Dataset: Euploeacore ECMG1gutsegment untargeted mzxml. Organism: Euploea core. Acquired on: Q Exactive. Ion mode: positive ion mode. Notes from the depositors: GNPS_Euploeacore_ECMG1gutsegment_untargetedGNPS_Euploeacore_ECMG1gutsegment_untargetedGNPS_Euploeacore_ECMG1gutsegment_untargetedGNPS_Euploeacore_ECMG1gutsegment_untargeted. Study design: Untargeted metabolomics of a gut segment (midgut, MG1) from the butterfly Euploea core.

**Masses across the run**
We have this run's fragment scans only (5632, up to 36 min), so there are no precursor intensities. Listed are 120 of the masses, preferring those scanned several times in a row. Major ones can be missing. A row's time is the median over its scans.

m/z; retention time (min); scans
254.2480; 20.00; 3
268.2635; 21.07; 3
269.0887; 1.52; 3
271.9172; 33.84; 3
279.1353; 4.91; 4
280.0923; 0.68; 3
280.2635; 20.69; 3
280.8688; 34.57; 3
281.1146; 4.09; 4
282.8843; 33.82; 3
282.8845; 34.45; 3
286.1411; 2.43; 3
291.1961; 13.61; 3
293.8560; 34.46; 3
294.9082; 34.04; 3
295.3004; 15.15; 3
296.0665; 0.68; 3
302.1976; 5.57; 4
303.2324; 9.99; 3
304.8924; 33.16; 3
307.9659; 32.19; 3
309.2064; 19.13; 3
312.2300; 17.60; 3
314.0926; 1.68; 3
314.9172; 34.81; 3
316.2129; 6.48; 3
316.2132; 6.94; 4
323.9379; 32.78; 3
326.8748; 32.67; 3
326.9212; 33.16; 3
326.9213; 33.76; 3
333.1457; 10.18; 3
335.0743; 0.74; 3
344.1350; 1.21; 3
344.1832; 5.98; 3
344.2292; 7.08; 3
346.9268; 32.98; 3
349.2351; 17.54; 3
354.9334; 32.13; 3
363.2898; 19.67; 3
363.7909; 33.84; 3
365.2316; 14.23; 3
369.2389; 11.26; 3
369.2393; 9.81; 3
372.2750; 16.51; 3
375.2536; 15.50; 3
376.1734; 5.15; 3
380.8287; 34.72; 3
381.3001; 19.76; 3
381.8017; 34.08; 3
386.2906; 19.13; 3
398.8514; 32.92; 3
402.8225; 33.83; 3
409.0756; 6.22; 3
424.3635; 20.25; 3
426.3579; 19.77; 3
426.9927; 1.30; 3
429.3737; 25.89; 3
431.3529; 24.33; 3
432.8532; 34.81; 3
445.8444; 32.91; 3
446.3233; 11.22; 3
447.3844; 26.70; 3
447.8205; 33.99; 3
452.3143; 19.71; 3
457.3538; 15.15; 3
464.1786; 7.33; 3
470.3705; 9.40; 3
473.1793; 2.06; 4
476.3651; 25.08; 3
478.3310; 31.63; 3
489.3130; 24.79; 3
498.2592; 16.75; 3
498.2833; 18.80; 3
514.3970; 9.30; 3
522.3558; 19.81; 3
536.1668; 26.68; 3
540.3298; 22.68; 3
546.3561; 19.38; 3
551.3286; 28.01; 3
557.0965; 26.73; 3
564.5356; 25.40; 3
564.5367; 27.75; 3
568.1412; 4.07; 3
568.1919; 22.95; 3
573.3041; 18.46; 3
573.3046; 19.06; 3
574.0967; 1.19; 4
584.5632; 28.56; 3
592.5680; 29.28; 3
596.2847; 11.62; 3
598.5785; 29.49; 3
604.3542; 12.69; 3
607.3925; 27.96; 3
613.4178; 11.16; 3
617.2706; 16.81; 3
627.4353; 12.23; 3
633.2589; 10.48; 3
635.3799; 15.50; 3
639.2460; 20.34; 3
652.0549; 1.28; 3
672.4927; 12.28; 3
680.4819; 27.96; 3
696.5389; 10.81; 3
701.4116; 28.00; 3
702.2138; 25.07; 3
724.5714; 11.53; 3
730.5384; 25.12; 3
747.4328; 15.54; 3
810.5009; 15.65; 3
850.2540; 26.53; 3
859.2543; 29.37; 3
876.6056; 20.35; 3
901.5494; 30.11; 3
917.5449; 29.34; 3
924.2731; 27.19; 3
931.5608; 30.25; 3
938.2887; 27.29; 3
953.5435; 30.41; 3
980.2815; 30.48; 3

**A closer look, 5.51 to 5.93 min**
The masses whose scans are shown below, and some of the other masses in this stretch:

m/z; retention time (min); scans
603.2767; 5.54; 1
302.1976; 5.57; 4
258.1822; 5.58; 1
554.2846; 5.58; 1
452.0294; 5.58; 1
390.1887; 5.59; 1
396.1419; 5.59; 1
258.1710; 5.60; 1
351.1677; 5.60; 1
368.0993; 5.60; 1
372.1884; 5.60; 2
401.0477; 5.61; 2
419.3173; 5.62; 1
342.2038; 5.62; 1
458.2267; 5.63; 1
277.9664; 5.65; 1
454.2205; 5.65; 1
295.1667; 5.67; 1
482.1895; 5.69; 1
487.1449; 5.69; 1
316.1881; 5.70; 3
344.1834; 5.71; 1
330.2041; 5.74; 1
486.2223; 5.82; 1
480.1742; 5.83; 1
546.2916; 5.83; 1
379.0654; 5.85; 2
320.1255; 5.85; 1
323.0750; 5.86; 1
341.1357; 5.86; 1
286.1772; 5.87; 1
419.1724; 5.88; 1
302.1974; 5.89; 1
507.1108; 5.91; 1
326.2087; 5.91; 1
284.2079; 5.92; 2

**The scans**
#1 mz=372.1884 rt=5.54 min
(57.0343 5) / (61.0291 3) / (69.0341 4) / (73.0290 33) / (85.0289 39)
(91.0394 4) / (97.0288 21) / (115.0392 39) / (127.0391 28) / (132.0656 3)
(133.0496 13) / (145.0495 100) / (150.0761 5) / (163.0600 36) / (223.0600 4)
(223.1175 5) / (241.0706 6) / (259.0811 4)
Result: Likely formula C14H26O10 ([M+NH4]+, ion C14H30NO10+). Confidence 0.91. Likely class: Organooxygen compounds.
Ranked candidates for C14H26O10 [M+NH4]+:
- CCCOC1OC(COC2OCC(O)C(O)C2O)C(O)C(O)C1O: 17%
- CC(C)OC1OC(COC2OCC(O)C(O)C2O)C(O)C(O)C1O: 4%
- CC(C)OC1OC(COC2OCC(O)(CO)C2O)C(O)C(O)C1O: 3%
- none of these: 76%
Annotated peaks:
- 57.0343 = C3H5O+
- 69.0341 = C4H5O+
- 73.0290 = C3H5O2+
- 85.0289 = C4H5O2+
- 97.0288 = C5H5O2+
- 115.0392 = C5H7O3+
- 127.0391 = C6H7O3+
- 133.0496 = C5H9O4+
- 145.0495 = C6H9O4+
- 150.0761 = C5H12NO4+
- 163.0600 = C6H11O5+
- 223.1175 = C9H19O6+ (loss of C5H11NO4)
- 241.0706 = C11H13O6+

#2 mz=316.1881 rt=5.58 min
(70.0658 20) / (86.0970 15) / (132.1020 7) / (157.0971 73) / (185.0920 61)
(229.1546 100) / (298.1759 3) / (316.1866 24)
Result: Likely formula C14H25N3O5 ([M+H]+, ion C14H26N3O5+). Confidence 0.99.
Annotated peaks:
- 70.0658 = C4H8N+
- 86.0970 = C5H12N+
- 132.1020 = C6H14NO2+ (loss of C8H12N2O3)
- 157.0971 = C7H13N2O2+ (loss of C7H13NO3)
- 185.0920 = C8H13N2O3+ (loss of C6H13NO2)
- 229.1546 = C11H21N2O3+ (loss of C3H5NO2)
- 316.1866 = C14H26N3O5+ precursor

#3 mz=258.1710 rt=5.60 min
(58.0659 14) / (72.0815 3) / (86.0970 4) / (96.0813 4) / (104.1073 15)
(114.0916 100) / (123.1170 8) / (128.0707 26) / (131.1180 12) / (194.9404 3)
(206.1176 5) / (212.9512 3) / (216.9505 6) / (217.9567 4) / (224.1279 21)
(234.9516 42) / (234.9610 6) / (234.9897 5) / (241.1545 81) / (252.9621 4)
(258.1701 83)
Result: Low-mass fragments fit 128.0707 C6H10NO2+, 123.1170 C9H15+, 114.0916 C6H12NO+, 104.1073 C5H14NO+, 58.0659 C3H8N+. No confident formula. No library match.

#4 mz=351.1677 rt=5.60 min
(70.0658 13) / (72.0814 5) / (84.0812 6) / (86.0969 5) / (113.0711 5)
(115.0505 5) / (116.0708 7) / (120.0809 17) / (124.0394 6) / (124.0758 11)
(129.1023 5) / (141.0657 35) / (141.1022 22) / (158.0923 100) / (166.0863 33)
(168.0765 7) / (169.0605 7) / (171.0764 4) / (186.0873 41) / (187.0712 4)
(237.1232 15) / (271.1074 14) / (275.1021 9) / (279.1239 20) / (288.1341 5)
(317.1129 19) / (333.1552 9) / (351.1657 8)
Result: [M+H]+ of C16H22N4O5; probably Asn-Ala-Phe, CC(NC(=O)C(N)CC(N)=O)C(=O)NC(Cc1ccccc1)C(=O)O or a near isomer. Confidence 0.72. Likely class: Polypeptides.
Annotated peaks:
- 70.0658 = C4H8N+
- 72.0814 = C4H10N+
- 84.0812 = C5H10N+
- 86.0969 = C5H12N+
- 113.0711 = C5H9N2O+
- 115.0505 = C4H7N2O2+
- 116.0708 = C5H10NO2+
- 120.0809 = C8H10N+
- 124.0394 = C6H6NO2+
- 124.0758 = C7H10NO+
- 129.1023 = C6H13N2O+
- 141.0657 = C6H9N2O2+
- 141.1022 = C7H13N2O+
- 158.0923 = C6H12N3O2+ (loss of C10H11NO3)
- 166.0863 = C9H12NO2+ (loss of C7H11N3O3)
- 168.0765 = C7H10N3O2+ (loss of C9H13NO3)
- 169.0605 = C7H9N2O3+ (loss of C9H14N2O2)
- 171.0764 = C7H11N2O3+ (loss of C9H12N2O2)
- 186.0873 = C7H12N3O3+ (loss of C9H11NO2)
- 187.0712 = C7H11N2O4+ (loss of C9H12N2O)
- 237.1232 = C12H17N2O3+ (loss of C4H6N2O2)
- 271.1074 = C15H15N2O3+
- 275.1021 = C14H15N2O4+ (loss of C2H8N2O)
- 288.1341 = C15H18N3O3+ (loss of CH5NO2)
- 333.1552 = C16H21N4O4+ (loss of H2O)
- 351.1657 = C16H23N4O5+ precursor

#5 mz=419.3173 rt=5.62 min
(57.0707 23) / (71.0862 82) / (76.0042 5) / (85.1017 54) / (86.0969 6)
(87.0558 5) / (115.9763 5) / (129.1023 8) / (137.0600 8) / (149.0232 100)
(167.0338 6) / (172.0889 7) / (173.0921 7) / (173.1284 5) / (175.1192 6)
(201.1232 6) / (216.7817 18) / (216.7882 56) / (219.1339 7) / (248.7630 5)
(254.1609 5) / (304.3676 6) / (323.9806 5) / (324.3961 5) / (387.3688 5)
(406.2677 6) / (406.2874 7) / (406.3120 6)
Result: Low-mass fragments fit 173.0921 C7H13N2O3+, 87.0558 C3H7N2O+, 86.0969 C5H12N+, 85.1017 C6H13+, 71.0862 C5H11+, 57.0707 C4H9+. No confident formula. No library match.

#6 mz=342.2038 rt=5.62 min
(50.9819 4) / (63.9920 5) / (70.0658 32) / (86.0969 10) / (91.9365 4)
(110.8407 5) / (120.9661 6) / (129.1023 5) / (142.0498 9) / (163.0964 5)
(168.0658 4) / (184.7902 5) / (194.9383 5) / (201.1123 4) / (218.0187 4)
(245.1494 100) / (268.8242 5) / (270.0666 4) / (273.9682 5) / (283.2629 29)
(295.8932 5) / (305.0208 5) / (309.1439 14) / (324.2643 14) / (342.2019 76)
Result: Low-mass fragments fit 142.0498 C6H8NO3+, 86.0969 C5H12N+, 70.0658 C4H8N+. No confident formula. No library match.

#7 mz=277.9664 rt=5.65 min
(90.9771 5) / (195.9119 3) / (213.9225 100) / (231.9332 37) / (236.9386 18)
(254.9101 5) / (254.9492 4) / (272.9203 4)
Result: Reads as inorganic or metal-containing ion. Confidence 0.80.

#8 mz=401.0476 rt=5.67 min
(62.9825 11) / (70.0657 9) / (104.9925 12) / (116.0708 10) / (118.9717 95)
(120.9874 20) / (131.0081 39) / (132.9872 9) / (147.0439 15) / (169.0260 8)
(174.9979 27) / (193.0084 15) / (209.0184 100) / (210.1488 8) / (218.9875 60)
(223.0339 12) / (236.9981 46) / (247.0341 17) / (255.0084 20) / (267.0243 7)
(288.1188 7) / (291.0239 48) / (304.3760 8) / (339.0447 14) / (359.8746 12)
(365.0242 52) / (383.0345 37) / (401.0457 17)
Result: Low-mass fragments fit 116.0708 C5H10NO2+, 70.0657 C4H8N+. No confident formula. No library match.

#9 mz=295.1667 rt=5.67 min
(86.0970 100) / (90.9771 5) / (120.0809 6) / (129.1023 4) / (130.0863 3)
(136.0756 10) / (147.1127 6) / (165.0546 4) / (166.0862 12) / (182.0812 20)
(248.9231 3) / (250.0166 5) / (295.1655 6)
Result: [M+H]+ of C15H22N2O4; a weak lead is H-Leu-Tyr-OH, CC(C)CC(N)C(=O)NC(Cc1ccc(O)cc1)C(=O)O or something close to it. Confidence 0.62. Likely class: Carboxylic acids and derivatives.
Annotated peaks:
- 86.0970 = C5H12N+
- 120.0809 = C8H10N+ (loss of C7H13NO4)
- 136.0756 = C8H10NO+ (loss of C7H13NO3)
- 147.1127 = C6H15N2O2+ (loss of C9H8O2)
- 166.0862 = C9H12NO2+ (loss of C6H11NO2)
- 182.0812 = C9H12NO3+ (loss of C6H11NO)
- 295.1655 = C15H23N2O4+ precursor

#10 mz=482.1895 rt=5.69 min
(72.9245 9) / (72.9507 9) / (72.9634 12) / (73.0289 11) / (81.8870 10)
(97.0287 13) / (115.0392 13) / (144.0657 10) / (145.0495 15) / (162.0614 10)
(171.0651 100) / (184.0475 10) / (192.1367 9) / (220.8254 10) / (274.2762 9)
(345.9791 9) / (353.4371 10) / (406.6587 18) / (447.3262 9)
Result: Low-mass fragments fit 144.0657 C6H10NO3+, 115.0392 C5H7O3+, 97.0287 C5H5O2+, 73.0289 C3H5O2+. No confident formula. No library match.

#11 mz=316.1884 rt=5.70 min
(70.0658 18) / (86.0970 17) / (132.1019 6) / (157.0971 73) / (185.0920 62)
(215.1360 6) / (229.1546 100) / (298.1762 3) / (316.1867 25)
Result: Likely formula C14H25N3O5 ([M+H]+, ion C14H26N3O5+). Confidence 0.99.
Annotated peaks:
- 70.0658 = C4H8N+
- 86.0970 = C5H12N+
- 132.1019 = C6H14NO2+ (loss of C8H12N2O3)
- 157.0971 = C7H13N2O2+ (loss of C7H13NO3)
- 185.0920 = C8H13N2O3+ (loss of C6H13NO2)
- 229.1546 = C11H21N2O3+ (loss of C3H5NO2)
- 316.1867 = C14H26N3O5+ precursor

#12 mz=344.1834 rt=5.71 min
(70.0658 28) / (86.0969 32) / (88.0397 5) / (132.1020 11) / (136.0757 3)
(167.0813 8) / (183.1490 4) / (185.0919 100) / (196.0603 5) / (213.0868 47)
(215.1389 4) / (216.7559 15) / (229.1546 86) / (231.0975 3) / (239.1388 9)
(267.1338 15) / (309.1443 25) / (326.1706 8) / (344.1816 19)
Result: [M+H]+ of C15H25N3O6; a weak lead is Asp-Pro-Ile, CCC(C)C(NC(=O)C1CCCN1C(=O)C(N)CC(=O)O)C(=O)O or something close to it. Confidence 0.52.
Ranked candidates for C15H25N3O6 [M+H]+:
- Asp-Pro-Ile, CCC(C)C(NC(=O)C1CCCN1C(=O)C(N)CC(=O)O)C(=O)O: 34%
- Asp-Pro-Leu, CC(C)CC(NC(=O)C1CCCN1C(=O)C(N)CC(=O)O)C(=O)O: 16%
- none of these: 50%
Annotated peaks:
- 70.0658 = C4H8N+
- 86.0969 = C5H12N+
- 88.0397 = C3H6NO2+
- 132.1020 = C6H14NO2+
- 167.0813 = C8H11N2O2+ (loss of C7H15NO4)
- 185.0919 = C8H13N2O3+ (loss of C7H13NO3)
- 196.0603 = C9H10NO4+ (loss of C6H16N2O2)
- 213.0868 = C9H13N2O4+ (loss of C6H13NO2)
- 229.1546 = C11H21N2O3+ (loss of C4H5NO3)
- 239.1388 = C12H19N2O3+ (loss of C3H7NO3)
- 267.1338 = C13H19N2O4+ (loss of C2H7NO2)
- 309.1443 = C15H21N2O5+ (loss of H2O + NH3)
- 326.1706 = C15H24N3O5+ (loss of H2O)
- 344.1816 = C15H26N3O6+ precursor

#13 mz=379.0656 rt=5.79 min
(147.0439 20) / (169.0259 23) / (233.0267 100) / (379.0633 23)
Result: Tentatively Coumaroyl + C6H9O8, O=C(C=Cc1ccc(O)cc1)OC(C(=O)O)C(O)C(O)C(O)C(=O)O (C15H16O10, [M+Na]+). Confidence 0.66.
Ranked candidates for C15H16O10 [M+Na]+:
- Coumaroyl + C6H9O8, O=C(C=Cc1ccc(O)cc1)OC(C(=O)O)C(O)C(O)C(O)C(=O)O: 66%
- none of these: 34%
Annotated peaks:
- 147.0439 = C9H7O2+
- 169.0259 = C9H6NaO2+
- 233.0267 = C6H10NaO8+ (loss of C9H6O2)
- 379.0633 = C15H16NaO10+ precursor

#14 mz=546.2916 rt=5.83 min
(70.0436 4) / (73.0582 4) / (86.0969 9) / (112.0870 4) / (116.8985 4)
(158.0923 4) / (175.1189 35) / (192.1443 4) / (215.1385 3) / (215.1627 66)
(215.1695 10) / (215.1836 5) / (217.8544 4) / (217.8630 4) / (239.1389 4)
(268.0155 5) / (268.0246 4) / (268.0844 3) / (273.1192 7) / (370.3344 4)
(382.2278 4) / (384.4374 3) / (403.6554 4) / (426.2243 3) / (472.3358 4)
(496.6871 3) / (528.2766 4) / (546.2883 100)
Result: Low-mass fragments fit 158.0923 C6H12N3O2+, 112.0870 C5H10N3+, 86.0969 C5H12N+. No confident formula. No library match.

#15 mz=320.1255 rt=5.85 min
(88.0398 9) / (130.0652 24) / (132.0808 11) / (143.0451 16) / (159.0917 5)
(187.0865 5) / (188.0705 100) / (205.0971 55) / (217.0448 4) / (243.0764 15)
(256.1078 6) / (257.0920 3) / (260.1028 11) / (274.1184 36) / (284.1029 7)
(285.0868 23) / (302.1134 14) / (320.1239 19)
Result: [M+H]+ of C15H17N3O5; a weak lead is aspartyltryptophan, NC(CC(=O)O)C(=O)NC(Cc1c[nH]c2ccccc12)C(=O)O or something close to it. Confidence 0.56. Likely class: Carboxylic acids and derivatives.
Annotated peaks:
- 88.0398 = C3H6NO2+
- 130.0652 = C9H8N+ (loss of C6H10N2O5)
- 132.0808 = C9H10N+ (loss of C6H8N2O5)
- 143.0451 = C5H7N2O3+ (loss of C10H11NO2)
- 159.0917 = C10H11N2+ (loss of C5H7NO5)
- 187.0865 = C11H11N2O+ (loss of C4H7NO4)
- 188.0705 = C11H10NO2+ (loss of C4H8N2O3)
- 205.0971 = C11H13N2O2+ (loss of C4H5NO3)
- 243.0764 = C13H11N2O3+ (loss of C2H7NO2)
- 256.1078 = C14H14N3O2+ (loss of CH2O2 + H2O)
- 260.1028 = C13H14N3O3+ (loss of C2H4O2)
- 274.1184 = C14H16N3O3+ (loss of CH2O2)
- 284.1029 = C15H14N3O3+ (loss of 2 H2O)
- 285.0868 = C15H13N2O4+ (loss of H2O + NH3)
- 302.1134 = C15H16N3O4+ (loss of H2O)
- 320.1239 = C15H18N3O5+ precursor

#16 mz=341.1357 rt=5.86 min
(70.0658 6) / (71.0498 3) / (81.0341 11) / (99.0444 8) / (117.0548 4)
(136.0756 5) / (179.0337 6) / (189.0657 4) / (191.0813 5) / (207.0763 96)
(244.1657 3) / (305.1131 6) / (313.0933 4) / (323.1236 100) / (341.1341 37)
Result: Tentative composition C15H21N2O7+. Confidence 0.57.
Ranked candidates for C15H20N2O7 [M+H]+:
- Cc1cc2[nH]c(=O)c(=O)n(CC(O)C(O)C(O)CO)c2cc1CO (in silico): 12%
- none of these: 88%
Annotated peaks:
- 70.0658 = C4H8N+
- 81.0341 = C5H5O+
- 99.0444 = C5H7O2+
- 136.0756 = C8H10NO+
- 179.0337 = C9H7O4+ (loss of C6H14N2O3)
- 191.0813 = C10H11N2O2+ (loss of C5H10O5)
- 207.0763 = C10H11N2O3+ (loss of C5H10O4)
- 305.1131 = C15H17N2O5+ (loss of 2 H2O)
- 323.1236 = C15H19N2O6+ (loss of H2O)
- 341.1341 = C15H21N2O7+ precursor

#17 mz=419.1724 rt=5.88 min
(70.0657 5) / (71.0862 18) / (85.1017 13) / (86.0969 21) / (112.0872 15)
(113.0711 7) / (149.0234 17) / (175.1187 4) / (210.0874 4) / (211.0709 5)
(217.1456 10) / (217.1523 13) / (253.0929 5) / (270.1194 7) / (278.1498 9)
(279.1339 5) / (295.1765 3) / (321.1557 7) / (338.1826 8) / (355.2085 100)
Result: Low-mass fragments fit 113.0711 C5H9N2O+, 86.0969 C5H12N+, 85.1017 C6H13+, 71.0862 C5H11+. No confident formula. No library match.

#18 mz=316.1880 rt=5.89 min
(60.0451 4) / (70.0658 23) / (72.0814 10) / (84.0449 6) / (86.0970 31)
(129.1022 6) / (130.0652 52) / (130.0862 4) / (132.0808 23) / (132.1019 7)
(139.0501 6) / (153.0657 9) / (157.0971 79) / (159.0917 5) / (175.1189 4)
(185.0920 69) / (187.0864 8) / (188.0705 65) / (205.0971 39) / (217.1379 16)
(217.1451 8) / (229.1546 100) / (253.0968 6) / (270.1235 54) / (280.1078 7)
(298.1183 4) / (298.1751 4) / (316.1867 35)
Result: Tentative composition C14H26N3O5+. Confidence 0.61.
Ranked candidates for C14H25N3O5 [M+H]+:
- Ser-Pro-Ile, CCC(C)C(NC(=O)C1CCCN1C(=O)C(N)CO)C(=O)O: 38%
- Ser-Pro-Leu, CC(C)CC(NC(=O)C1CCCN1C(=O)C(N)CO)C(=O)O: 7%
- none of these: 55%
Annotated peaks:
- 60.0451 = C2H6NO+
- 70.0658 = C4H8N+
- 72.0814 = C4H10N+
- 84.0449 = C4H6NO+
- 86.0970 = C5H12N+
- 129.1022 = C6H13N2O+ (loss of C8H13NO4)
- 130.0652 = C9H8N+
- 130.0862 = C6H12NO2+ (loss of C8H14N2O3)
- 132.0808 = C9H10N+
- 132.1019 = C6H14NO2+ (loss of C8H12N2O3)
- 139.0501 = C6H7N2O2+ (loss of C8H19NO3)
- 153.0657 = C7H9N2O2+ (loss of C7H17NO3)
- 157.0971 = C7H13N2O2+ (loss of C7H13NO3)
- 159.0917 = C10H11N2+
- 185.0920 = C8H13N2O3+ (loss of C6H13NO2)
- 187.0864 = C11H11N2O+
- 188.0705 = C11H10NO2+
- 205.0971 = C11H13N2O2+
- 229.1546 = C11H21N2O3+ (loss of C3H5NO2)
- 298.1751 = C14H24N3O4+ (loss of H2O)
- 316.1867 = C14H26N3O5+ precursor

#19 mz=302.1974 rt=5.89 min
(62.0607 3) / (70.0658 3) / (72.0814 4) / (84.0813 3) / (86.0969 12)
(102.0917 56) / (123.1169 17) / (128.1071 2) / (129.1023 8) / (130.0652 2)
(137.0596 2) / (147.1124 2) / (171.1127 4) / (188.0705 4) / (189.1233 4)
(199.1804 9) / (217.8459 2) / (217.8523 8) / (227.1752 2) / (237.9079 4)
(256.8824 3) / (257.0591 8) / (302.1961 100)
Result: Tentatively CC1(C)CC(OC(=O)CCC(=O)O)CC(C)(C)N1CCO (C15H27NO5, [M+H]+). A better scan would help confirm this. Confidence 0.55.
Ranked candidates for C15H27NO5 [M+H]+:
- CC1(C)CC(OC(=O)CCC(=O)O)CC(C)(C)N1CCO: 55%
- CC1(C)CC(O)CC(C)(C)N1CCOC(=O)CCC(=O)O: 4%
- CCON1C(C)(C)CC(OC(=O)CCC(=O)O)CC1(C)C: 3%
- CC(O)N1C(C)(C)CC(OC(=O)CCC(=O)O)CC1(C)C: 3%
- none of these: 35%
Annotated peaks:
- 62.0607 = C2H8NO+
- 70.0658 = C4H8N+
- 72.0814 = C4H10N+
- 84.0813 = C5H10N+
- 86.0969 = C5H12N+
- 102.0917 = C5H12NO+
- 123.1169 = C9H15+ (loss of C6H13NO5)
- 302.1961 = C15H28NO5+ precursor

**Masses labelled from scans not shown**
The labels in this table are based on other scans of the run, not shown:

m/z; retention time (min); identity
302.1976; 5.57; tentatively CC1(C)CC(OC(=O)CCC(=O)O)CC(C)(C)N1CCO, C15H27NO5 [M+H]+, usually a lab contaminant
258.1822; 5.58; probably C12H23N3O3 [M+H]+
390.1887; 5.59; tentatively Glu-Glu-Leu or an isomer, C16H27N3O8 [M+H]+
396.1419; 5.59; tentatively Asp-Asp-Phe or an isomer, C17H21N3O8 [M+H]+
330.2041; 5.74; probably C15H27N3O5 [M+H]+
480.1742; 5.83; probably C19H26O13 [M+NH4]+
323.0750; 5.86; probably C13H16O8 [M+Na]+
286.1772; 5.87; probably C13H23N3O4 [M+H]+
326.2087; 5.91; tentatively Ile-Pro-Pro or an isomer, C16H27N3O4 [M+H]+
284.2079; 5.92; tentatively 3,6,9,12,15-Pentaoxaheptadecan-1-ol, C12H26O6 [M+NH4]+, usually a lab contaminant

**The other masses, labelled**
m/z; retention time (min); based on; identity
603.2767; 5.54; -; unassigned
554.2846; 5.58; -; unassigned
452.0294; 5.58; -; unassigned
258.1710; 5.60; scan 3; unassigned
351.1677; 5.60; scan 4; likely Asn-Ala-Phe or an isomer, C16H22N4O5 [M+H]+
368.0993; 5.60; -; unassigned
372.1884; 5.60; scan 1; probably C14H26O10 [M+NH4]+
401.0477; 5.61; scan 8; unassigned
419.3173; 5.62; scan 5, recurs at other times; unassigned (perhaps background, or a peak's tail)
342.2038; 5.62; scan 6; unassigned
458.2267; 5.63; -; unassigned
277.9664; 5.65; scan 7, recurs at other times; probably an inorganic or metal-containing ion (perhaps background, or a peak's tail)
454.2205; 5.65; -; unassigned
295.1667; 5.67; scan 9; tentatively H-Leu-Tyr-OH or an isomer, C15H22N2O4 [M+H]+
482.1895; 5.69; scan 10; unassigned
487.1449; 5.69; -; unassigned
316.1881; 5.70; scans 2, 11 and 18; probably C14H25N3O5 [M+H]+
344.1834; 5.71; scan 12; tentatively Asp-Pro-Ile or an isomer, C15H25N3O6 [M+H]+
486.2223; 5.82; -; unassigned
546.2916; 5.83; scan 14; unassigned
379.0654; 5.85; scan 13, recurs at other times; tentatively Coumaroyl + C6H9O8, C15H16O10 [M+Na]+ (perhaps background, or a peak's tail)
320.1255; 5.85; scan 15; tentatively aspartyltryptophan or an isomer, C15H17N3O5 [M+H]+
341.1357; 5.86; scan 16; tentatively C15H21N2O7+
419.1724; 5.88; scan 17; unassigned
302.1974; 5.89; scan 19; tentatively CC1(C)CC(OC(=O)CCC(=O)O)CC(C)(C)N1CCO, C15H27NO5 [M+H]+, usually a lab contaminant
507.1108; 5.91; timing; probably [M+2Na-H]+ of the molecule that gives 480.1742 (C19H26O13)

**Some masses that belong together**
- At 5.83 min, 2 masses probably come from one molecule, C19H26O13: 480.1742 [M+NH4]+ and 507.1108 [M+2Na-H]+.